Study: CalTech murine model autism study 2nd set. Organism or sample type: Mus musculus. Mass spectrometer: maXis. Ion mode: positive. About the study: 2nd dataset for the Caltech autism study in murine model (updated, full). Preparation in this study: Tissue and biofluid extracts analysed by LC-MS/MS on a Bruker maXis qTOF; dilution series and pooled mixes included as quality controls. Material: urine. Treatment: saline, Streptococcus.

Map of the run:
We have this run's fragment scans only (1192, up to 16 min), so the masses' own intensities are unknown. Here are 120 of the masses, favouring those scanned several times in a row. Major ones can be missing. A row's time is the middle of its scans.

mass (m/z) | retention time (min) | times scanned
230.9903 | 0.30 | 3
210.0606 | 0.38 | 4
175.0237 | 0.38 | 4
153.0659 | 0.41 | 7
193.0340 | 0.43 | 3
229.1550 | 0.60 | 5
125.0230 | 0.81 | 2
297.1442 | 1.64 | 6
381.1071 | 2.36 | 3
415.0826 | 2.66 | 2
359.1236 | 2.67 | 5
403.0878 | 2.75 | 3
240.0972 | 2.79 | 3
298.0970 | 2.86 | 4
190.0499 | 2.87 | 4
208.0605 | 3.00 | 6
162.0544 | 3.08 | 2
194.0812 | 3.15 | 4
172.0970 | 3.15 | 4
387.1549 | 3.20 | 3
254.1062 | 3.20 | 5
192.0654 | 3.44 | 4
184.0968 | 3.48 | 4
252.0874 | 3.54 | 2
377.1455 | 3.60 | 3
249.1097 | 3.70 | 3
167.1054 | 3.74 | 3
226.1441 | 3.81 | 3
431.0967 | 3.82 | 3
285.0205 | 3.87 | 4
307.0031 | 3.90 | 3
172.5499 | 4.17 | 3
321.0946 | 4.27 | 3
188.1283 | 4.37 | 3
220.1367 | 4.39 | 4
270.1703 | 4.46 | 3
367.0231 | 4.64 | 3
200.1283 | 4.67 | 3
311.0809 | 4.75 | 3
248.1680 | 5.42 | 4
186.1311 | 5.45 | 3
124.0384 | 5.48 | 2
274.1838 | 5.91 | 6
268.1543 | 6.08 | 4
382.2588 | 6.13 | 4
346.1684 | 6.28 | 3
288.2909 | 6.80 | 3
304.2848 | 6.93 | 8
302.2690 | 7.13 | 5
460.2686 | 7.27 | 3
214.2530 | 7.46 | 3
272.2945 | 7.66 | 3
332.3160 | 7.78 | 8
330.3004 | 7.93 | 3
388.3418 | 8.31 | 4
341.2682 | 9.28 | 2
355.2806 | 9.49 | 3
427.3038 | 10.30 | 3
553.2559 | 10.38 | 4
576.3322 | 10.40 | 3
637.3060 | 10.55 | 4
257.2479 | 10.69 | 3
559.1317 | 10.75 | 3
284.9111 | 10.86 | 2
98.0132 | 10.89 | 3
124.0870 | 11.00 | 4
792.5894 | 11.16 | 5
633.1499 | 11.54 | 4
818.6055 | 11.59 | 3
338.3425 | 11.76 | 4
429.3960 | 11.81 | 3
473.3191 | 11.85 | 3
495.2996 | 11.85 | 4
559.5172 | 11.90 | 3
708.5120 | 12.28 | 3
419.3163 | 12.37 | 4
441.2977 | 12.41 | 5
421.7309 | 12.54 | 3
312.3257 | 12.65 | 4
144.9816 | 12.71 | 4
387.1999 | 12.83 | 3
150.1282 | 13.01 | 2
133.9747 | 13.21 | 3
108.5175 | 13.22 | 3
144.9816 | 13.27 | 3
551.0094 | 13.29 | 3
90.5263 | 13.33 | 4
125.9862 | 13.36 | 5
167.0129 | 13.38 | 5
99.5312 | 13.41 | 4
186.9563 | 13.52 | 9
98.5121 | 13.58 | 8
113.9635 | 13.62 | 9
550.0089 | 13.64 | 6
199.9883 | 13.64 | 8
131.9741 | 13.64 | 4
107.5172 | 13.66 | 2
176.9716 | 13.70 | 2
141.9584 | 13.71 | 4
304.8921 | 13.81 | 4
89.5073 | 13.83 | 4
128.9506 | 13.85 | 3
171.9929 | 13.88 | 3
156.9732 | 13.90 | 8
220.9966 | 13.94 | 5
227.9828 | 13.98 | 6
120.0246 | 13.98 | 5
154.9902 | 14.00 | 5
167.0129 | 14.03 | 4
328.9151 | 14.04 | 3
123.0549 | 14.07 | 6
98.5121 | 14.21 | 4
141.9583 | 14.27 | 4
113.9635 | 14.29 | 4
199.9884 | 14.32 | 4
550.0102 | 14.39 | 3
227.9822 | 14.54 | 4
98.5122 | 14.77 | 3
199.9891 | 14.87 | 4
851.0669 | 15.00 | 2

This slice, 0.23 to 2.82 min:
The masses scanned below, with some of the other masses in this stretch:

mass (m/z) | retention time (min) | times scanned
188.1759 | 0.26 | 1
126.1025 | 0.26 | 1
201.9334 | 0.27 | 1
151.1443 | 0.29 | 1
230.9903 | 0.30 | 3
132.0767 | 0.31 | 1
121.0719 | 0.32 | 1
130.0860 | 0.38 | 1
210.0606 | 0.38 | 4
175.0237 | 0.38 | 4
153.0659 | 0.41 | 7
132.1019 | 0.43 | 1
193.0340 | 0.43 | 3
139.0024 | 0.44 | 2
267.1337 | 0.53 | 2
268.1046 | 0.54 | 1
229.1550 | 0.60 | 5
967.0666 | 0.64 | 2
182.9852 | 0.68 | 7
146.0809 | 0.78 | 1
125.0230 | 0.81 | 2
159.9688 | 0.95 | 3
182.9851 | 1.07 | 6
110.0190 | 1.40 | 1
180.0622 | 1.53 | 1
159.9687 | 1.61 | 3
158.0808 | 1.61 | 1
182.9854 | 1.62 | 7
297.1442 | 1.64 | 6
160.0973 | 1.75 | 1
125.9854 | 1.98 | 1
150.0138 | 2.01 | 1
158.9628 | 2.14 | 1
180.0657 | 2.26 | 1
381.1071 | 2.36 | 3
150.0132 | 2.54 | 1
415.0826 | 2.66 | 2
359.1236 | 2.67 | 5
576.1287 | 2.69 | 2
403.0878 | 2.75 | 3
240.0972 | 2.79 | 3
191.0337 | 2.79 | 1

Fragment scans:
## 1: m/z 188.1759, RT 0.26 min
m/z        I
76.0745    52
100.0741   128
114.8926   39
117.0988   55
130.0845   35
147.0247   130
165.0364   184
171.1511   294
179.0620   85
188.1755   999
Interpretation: Ion formula C9H22N3O+; adduct and structure open. This scan alone may not settle the call.

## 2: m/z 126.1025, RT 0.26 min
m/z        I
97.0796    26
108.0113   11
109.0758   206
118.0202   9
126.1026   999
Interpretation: Likely formula C6H11N3 ([M+H]+, ion C6H12N3+). Likely class: Organonitrogen compounds.
Peaks: 126.1026 = C6H12N3+ precursor | 109.0758 = C6H9N2+ (NH3 lost)

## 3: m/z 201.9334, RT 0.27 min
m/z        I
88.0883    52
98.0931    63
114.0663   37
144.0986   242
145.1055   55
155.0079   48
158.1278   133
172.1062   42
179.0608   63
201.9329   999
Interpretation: No formula scored well. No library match.

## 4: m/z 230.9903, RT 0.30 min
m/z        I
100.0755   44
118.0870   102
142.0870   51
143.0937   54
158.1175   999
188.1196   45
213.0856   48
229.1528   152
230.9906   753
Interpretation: Best ion formula, uncertain: C6H8KO7+. This ion alone may not settle the call.

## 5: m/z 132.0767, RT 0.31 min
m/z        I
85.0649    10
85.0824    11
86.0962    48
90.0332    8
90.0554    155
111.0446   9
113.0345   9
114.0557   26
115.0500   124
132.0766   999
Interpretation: Likely formula C4H9N3O2 ([M+H]+, ion C4H10N3O2+). Likely class: Carboxylic acids and derivatives. This scan alone may not settle the call.
Candidates for C4H9N3O2 [M+H]+, with the chance of each: Creatine, CN(CC(=O)O)C(=N)N: 0.43 | 2-carbamimidamidopropanoic acid, CC(NC(=N)N)C(=O)O: 0.10 | 3-(hydrazinylmethylideneamino)propanoic acid, NN=CNCCC(=O)O: 0.05 | not listed: 0.42
Peaks: 132.0766 = C4H10N3O2+ precursor | 115.0500 = C4H7N2O2+ (NH3 lost) | 90.0554 = C3H8NO2+ (CH2N2 lost)

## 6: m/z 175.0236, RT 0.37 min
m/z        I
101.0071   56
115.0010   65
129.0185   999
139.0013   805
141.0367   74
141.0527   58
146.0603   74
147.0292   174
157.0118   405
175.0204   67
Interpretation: Ion formula C6H7O6+; adduct and structure open. This scan alone may not settle the call.

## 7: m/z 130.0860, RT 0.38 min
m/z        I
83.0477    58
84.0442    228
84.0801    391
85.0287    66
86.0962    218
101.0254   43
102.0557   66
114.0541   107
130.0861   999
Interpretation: Likely formula C6H11NO2 ([M+H]+, ion C6H12NO2+).
Candidates for C6H11NO2 [M+H]+, with the chance of each: 2-iminohexanoic acid, CCCCC(=N)C(=O)O: 0.08 | 2-imino-3-methylpentanoic acid, CCC(C)C(=N)C(=O)O: 0.07 | not listed: 0.85
Peaks: 130.0861 = C6H12NO2+ precursor | 114.0541 = C5H8NO2+ (CH4 lost) | 102.0557 = C4H8NO2+ (C2H4 lost) | 86.0962 = C5H12N+ (CO2 lost) | 85.0287 = C4H5O2+ (C2H7N lost) | 84.0801 = C5H10N+ (CH2O2 lost) | 84.0442 = C4H6NO+ (C2H6O lost)

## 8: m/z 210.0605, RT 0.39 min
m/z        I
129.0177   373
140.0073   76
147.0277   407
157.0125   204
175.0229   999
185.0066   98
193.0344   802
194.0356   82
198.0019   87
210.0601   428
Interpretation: Likely Citric acid, O=C(O)CC(O)(CC(=O)O)C(=O)O (C6H8O7, [M+NH4]+). Likely class: Carboxylic acids and derivatives.
Candidates for C6H8O7 [M+NH4]+, with the chance of each: Citric acid, O=C(O)CC(O)(CC(=O)O)C(=O)O: 0.77 | Isocitric acid, O=C(O)CC(C(=O)O)C(O)C(=O)O: 0.03 | not listed: 0.20
Peaks: 210.0601 = C6H12NO7+ precursor | 193.0344 = C6H9O7+ (NH3 lost) | 175.0229 = C6H7O6+ (H2O + NH3 lost) | 157.0125 = C6H5O5+ (2 H2O + NH3 lost) | 129.0177 = C5H5O4+

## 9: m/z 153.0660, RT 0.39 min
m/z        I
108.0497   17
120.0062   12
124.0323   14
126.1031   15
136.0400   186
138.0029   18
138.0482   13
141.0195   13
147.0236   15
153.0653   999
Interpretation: Likely formula C7H8N2O2 ([M+H]+, ion C7H9N2O2+).
Candidates for C7H8N2O2 [M+H]+, with the chance of each: N1-Methyl-4-pyridone-3-carboxamide, Cn1ccc(=O)c(C(N)=O)c1: 0.43 | 2,5-dihydroxybenzenecarboximidamide, N=C(N)c1cc(O)ccc1O: 0.03 | not listed: 0.54
Peaks: 153.0653 = C7H9N2O2+ precursor | 136.0400 = C7H6NO2+ (NH3 lost)

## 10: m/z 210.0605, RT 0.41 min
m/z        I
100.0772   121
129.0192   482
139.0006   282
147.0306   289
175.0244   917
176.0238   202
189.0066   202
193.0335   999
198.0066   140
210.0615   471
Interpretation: Ion formula C6H12NO7+; adduct and structure open.
Peaks: 210.0615 = C6H12NO7+ precursor | 193.0335 = C6H9O7+ (NH3 lost) | 175.0244 = C6H7O6+ (H2O + NH3 lost) | 129.0192 = C5H5O4+

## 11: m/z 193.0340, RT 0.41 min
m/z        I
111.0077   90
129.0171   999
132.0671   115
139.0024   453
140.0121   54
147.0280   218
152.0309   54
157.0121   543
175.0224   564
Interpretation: Comes out with scan 8, and the two masses fit one molecule, C6H8O7, as [M+NH4]+ there and [M+H]+ here. So this ion is probably C6H9O7+.

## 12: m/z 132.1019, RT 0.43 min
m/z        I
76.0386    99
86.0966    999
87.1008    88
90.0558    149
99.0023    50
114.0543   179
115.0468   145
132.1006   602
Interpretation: Neutral losses: C3H6 to 90.0558, CH2O2 to 86.0966. Candidate ion formulas, none certain: C6H14NO2+, score 0.61. The first would be C6H13NO2 as [M+H]+. If C6H14NO2+: fragment formulas: 90.0558 C3H8NO2+, 86.0966 C5H12N+, 76.0386 C2H6NO2+. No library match.

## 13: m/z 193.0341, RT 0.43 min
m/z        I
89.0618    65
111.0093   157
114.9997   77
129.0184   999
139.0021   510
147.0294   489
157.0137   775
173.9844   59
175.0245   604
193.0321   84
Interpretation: Elutes with scan 8, and together they fit one molecule, C6H8O7, as [M+NH4]+ there and [M+H]+ here. [M+H]+ of Citric acid (C6H8O7); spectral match. C(C(=O)O)C(O)(CC(=O)O)C(=O)O Stereochemistry is not determined.
Peaks: 175.0245 = C6H7O6+ (H2O lost) | 157.0137 = C6H5O5+ (2 H2O lost) | 147.0294 = C5H7O5+ (CH2O2 lost) | 129.0184 = C5H5O4+ (CH2O2 + H2O lost)

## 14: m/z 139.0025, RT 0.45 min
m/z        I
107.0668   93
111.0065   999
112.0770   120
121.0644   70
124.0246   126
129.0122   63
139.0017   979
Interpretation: Best ion formula, uncertain: C6H3O4+. This scan alone may not settle the call.

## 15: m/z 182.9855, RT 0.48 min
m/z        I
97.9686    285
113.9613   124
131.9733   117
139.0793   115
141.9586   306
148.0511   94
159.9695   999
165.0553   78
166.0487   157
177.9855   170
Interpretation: Likely inorganic or metal-containing ion.

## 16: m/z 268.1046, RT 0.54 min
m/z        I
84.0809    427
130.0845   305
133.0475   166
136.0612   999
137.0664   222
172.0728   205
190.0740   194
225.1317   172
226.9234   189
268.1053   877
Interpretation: Best ion formula, uncertain: C10H14N5O4+.
Peaks: 268.1053 = C10H14N5O4+ precursor | 172.0728 = C6H10N3O3+ (C4H4N2O lost) | 84.0809 = C5H10N+

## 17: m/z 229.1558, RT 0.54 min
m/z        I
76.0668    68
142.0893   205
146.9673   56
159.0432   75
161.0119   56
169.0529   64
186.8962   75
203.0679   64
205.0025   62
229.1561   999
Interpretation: No formula scored well. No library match.

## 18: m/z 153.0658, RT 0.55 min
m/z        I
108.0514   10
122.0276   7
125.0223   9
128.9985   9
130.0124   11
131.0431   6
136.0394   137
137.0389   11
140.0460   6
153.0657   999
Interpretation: Tentatively N1-Methyl-4-pyridone-3-carboxamide, Cn1ccc(=O)c(C(N)=O)c1 (C7H8N2O2, [M+H]+).
Candidates for C7H8N2O2 [M+H]+, with the chance of each: N1-Methyl-4-pyridone-3-carboxamide, Cn1ccc(=O)c(C(N)=O)c1: 0.61 | 2-methyl-4-oxo-3H-pyridine-5-carboxamide, CC1=NC=C(C(N)=O)C(=O)C1: 0.08 | not listed: 0.31
Peaks: 153.0657 = C7H9N2O2+ precursor | 136.0394 = C7H6NO2+ (NH3 lost)

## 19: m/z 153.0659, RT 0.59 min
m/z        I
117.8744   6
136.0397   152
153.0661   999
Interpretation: Tentatively N1-Methyl-4-pyridone-3-carboxamide, Cn1ccc(=O)c(C(N)=O)c1 (C7H8N2O2, [M+H]+). This scan alone may not settle the call.
Candidates for C7H8N2O2 [M+H]+, with the chance of each: N1-Methyl-4-pyridone-3-carboxamide, Cn1ccc(=O)c(C(N)=O)c1: 0.69 | not listed: 0.31
Peaks: 153.0661 = C7H9N2O2+ precursor | 136.0397 = C7H6NO2+ (NH3 lost)

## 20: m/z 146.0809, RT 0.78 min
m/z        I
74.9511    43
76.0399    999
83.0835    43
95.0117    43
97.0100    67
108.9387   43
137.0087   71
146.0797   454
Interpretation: Likely formula C6H11NO3 ([M+H]+, ion C6H12NO3+).
Candidates for C6H11NO3 [M+H]+, with the chance of each: N-Isobutyrylglycine, CC(C)C(=O)NCC(=O)O: 0.18 | not listed: 0.82
Peaks: 146.0797 = C6H12NO3+ precursor | 76.0399 = C2H6NO2+ (C4H6O lost)

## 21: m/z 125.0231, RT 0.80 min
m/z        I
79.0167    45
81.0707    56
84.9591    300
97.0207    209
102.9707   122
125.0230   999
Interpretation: Best ion formula, uncertain: C6H5O3+.

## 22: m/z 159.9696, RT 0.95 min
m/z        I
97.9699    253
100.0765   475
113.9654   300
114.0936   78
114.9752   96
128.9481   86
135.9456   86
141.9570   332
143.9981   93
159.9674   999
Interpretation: Likely inorganic or metal-containing ion.

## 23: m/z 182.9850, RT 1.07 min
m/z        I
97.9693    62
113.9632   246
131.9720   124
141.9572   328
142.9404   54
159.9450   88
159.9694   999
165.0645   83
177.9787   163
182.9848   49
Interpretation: Likely inorganic or metal-containing ion.

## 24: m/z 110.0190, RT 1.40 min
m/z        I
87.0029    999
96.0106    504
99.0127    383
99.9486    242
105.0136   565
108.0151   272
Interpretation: Likely inorganic or metal-containing ion. This scan alone may not settle the call.

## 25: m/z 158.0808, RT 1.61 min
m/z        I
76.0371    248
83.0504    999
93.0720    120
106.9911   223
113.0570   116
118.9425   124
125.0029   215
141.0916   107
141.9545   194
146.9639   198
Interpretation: Best ion formula, uncertain: C7H12NO3+. Much of the strong signal is not assigned to this ion.

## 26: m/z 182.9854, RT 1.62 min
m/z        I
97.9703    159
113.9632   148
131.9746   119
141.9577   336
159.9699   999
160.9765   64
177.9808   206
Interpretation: Likely inorganic or metal-containing ion.

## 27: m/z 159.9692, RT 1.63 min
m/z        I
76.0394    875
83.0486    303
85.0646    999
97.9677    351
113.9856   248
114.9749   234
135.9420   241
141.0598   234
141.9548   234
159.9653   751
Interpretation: Likely inorganic or metal-containing ion. This scan alone may not settle the call.

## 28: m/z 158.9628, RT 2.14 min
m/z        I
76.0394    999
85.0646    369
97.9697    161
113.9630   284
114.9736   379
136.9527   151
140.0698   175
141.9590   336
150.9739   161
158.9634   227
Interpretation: Neutral losses: CO2 to 114.9736. No formula scored well. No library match.

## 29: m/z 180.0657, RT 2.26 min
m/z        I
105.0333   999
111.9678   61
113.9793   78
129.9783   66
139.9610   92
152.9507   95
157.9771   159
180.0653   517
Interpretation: Ion formula C9H10NO3+; adduct and structure open.
Peaks: 180.0653 = C9H10NO3+ precursor | 105.0333 = C7H5O+ (C2H5NO2 lost)

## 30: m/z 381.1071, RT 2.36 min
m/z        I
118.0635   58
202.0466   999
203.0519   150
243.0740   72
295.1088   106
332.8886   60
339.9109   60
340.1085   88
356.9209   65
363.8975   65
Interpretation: Tentatively Hippuric acid, O=C(O)CNC(=O)c1ccccc1 (C9H9NO3, [2M+Na]+). This ion alone may not settle the call.
Peaks: 295.1088 = C17H15N2O3+ (CH3NaO3 lost) | 243.0740 = C11H12N2NaO3+ | 202.0466 = C9H9NNaO3+ | 118.0635 = C6H9NNa+

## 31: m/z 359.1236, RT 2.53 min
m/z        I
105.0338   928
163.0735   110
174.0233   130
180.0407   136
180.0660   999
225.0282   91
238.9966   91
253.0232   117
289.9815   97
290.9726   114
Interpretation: Ion formula C18H19N2O6+; adduct and structure open.
Peaks: 180.0660 = C9H10NO3+ | 180.0407 = C9H8O4+• | 105.0338 = C7H5O+

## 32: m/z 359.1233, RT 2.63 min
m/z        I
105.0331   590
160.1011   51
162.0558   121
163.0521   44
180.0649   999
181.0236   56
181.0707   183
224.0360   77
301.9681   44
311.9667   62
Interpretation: Ion formula C18H19N2O6+; adduct and structure open. Likely class: Benzene and substituted derivatives.
Peaks: 181.0236 = C7H5N2O4+ | 180.0649 = C9H10NO3+ | 162.0558 = C9H8NO2+ | 105.0331 = C7H5O+

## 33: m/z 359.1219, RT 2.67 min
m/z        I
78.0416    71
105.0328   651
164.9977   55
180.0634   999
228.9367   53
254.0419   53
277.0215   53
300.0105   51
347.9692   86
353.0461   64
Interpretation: Ion formula C18H19N2O6+; adduct and structure open. Likely class: Benzene and substituted derivatives.
Peaks: 105.0328 = C7H5O+

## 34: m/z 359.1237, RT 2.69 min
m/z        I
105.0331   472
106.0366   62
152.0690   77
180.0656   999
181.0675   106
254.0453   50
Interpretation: Ion formula C18H19N2O6+; adduct and structure open. Likely class: Benzene and substituted derivatives.
Peaks: 254.0453 = C14H8NO4+ | 180.0656 = C9H10NO3+ | 105.0331 = C7H5O+

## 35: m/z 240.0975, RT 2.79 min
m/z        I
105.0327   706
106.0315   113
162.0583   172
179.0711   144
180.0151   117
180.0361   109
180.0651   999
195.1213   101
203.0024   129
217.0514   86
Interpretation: Candidate ion formulas, none certain: C10H14N3O4+, score 0.17. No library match.

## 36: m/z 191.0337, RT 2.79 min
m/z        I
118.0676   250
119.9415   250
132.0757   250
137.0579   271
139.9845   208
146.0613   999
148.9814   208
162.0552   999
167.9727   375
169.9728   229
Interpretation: Best ion formula, uncertain: C10H7O4+. This ion alone may not settle the call.

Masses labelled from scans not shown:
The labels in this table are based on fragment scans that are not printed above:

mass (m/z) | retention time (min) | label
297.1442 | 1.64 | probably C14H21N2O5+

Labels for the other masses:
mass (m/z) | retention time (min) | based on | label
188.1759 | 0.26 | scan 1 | probably C9H22N3O+
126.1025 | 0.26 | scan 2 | probably C6H11N3 [M+H]+
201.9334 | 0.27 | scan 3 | unlabelled
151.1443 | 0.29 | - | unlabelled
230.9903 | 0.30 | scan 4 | tentatively C6H8KO7+
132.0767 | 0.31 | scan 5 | probably C4H9N3O2 [M+H]+
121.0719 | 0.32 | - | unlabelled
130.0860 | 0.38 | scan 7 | probably C6H11NO2 [M+H]+
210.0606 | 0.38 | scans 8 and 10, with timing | probably [M+NH4]+ of the molecule that gives 193.0340 (putatively Citric acid)
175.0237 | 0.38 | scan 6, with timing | probably [M+H-H2O]+ of the molecule that gives 193.0340 (putatively Citric acid)
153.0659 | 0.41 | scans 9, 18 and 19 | tentatively N1-Methyl-4-pyridone-3-carboxamide, C7H8N2O2 [M+H]+
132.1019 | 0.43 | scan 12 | unlabelled
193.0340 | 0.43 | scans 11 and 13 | putatively Citric acid, C6H8O7 [M+H]+
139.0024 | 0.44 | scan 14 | tentatively C6H3O4+
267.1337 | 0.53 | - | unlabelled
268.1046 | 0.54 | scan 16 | tentatively C10H14N5O4+
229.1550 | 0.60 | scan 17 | unlabelled
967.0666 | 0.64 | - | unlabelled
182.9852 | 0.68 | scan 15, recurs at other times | probably an inorganic or metal-containing ion (perhaps background, or a peak's tail)
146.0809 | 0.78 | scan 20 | probably C6H11NO3 [M+H]+
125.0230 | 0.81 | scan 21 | tentatively C6H5O3+
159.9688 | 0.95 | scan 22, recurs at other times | probably an inorganic or metal-containing ion (perhaps background, or a peak's tail)
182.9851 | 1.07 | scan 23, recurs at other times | probably an inorganic or metal-containing ion (perhaps background, or a peak's tail)
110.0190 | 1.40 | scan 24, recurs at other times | probably an inorganic or metal-containing ion (perhaps background, or a peak's tail)
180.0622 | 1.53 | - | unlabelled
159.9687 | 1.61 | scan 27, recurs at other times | probably an inorganic or metal-containing ion (perhaps background, or a peak's tail)
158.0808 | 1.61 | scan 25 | tentatively C7H12NO3+ (the spectrum may be mixed)
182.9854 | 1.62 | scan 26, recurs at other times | probably an inorganic or metal-containing ion (perhaps background, or a peak's tail)
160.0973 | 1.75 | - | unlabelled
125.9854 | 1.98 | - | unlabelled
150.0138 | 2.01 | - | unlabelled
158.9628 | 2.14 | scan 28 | unlabelled
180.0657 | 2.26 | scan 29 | C9H10NO3+
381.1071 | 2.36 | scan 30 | tentatively Hippuric acid, C9H9NO3 [2M+Na]+
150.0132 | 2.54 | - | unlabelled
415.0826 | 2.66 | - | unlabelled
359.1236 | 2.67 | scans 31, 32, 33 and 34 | C18H19N2O6+
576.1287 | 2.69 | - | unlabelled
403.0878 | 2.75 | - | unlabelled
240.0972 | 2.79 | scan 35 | unlabelled
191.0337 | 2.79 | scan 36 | tentatively C10H7O4+

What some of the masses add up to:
- At 0.43 min, 3 masses probably come from one molecule, putatively Citric acid (C6H8O7): 193.0340 [M+H]+, 210.0606 [M+NH4]+ and 175.0237 [M+H-H2O]+.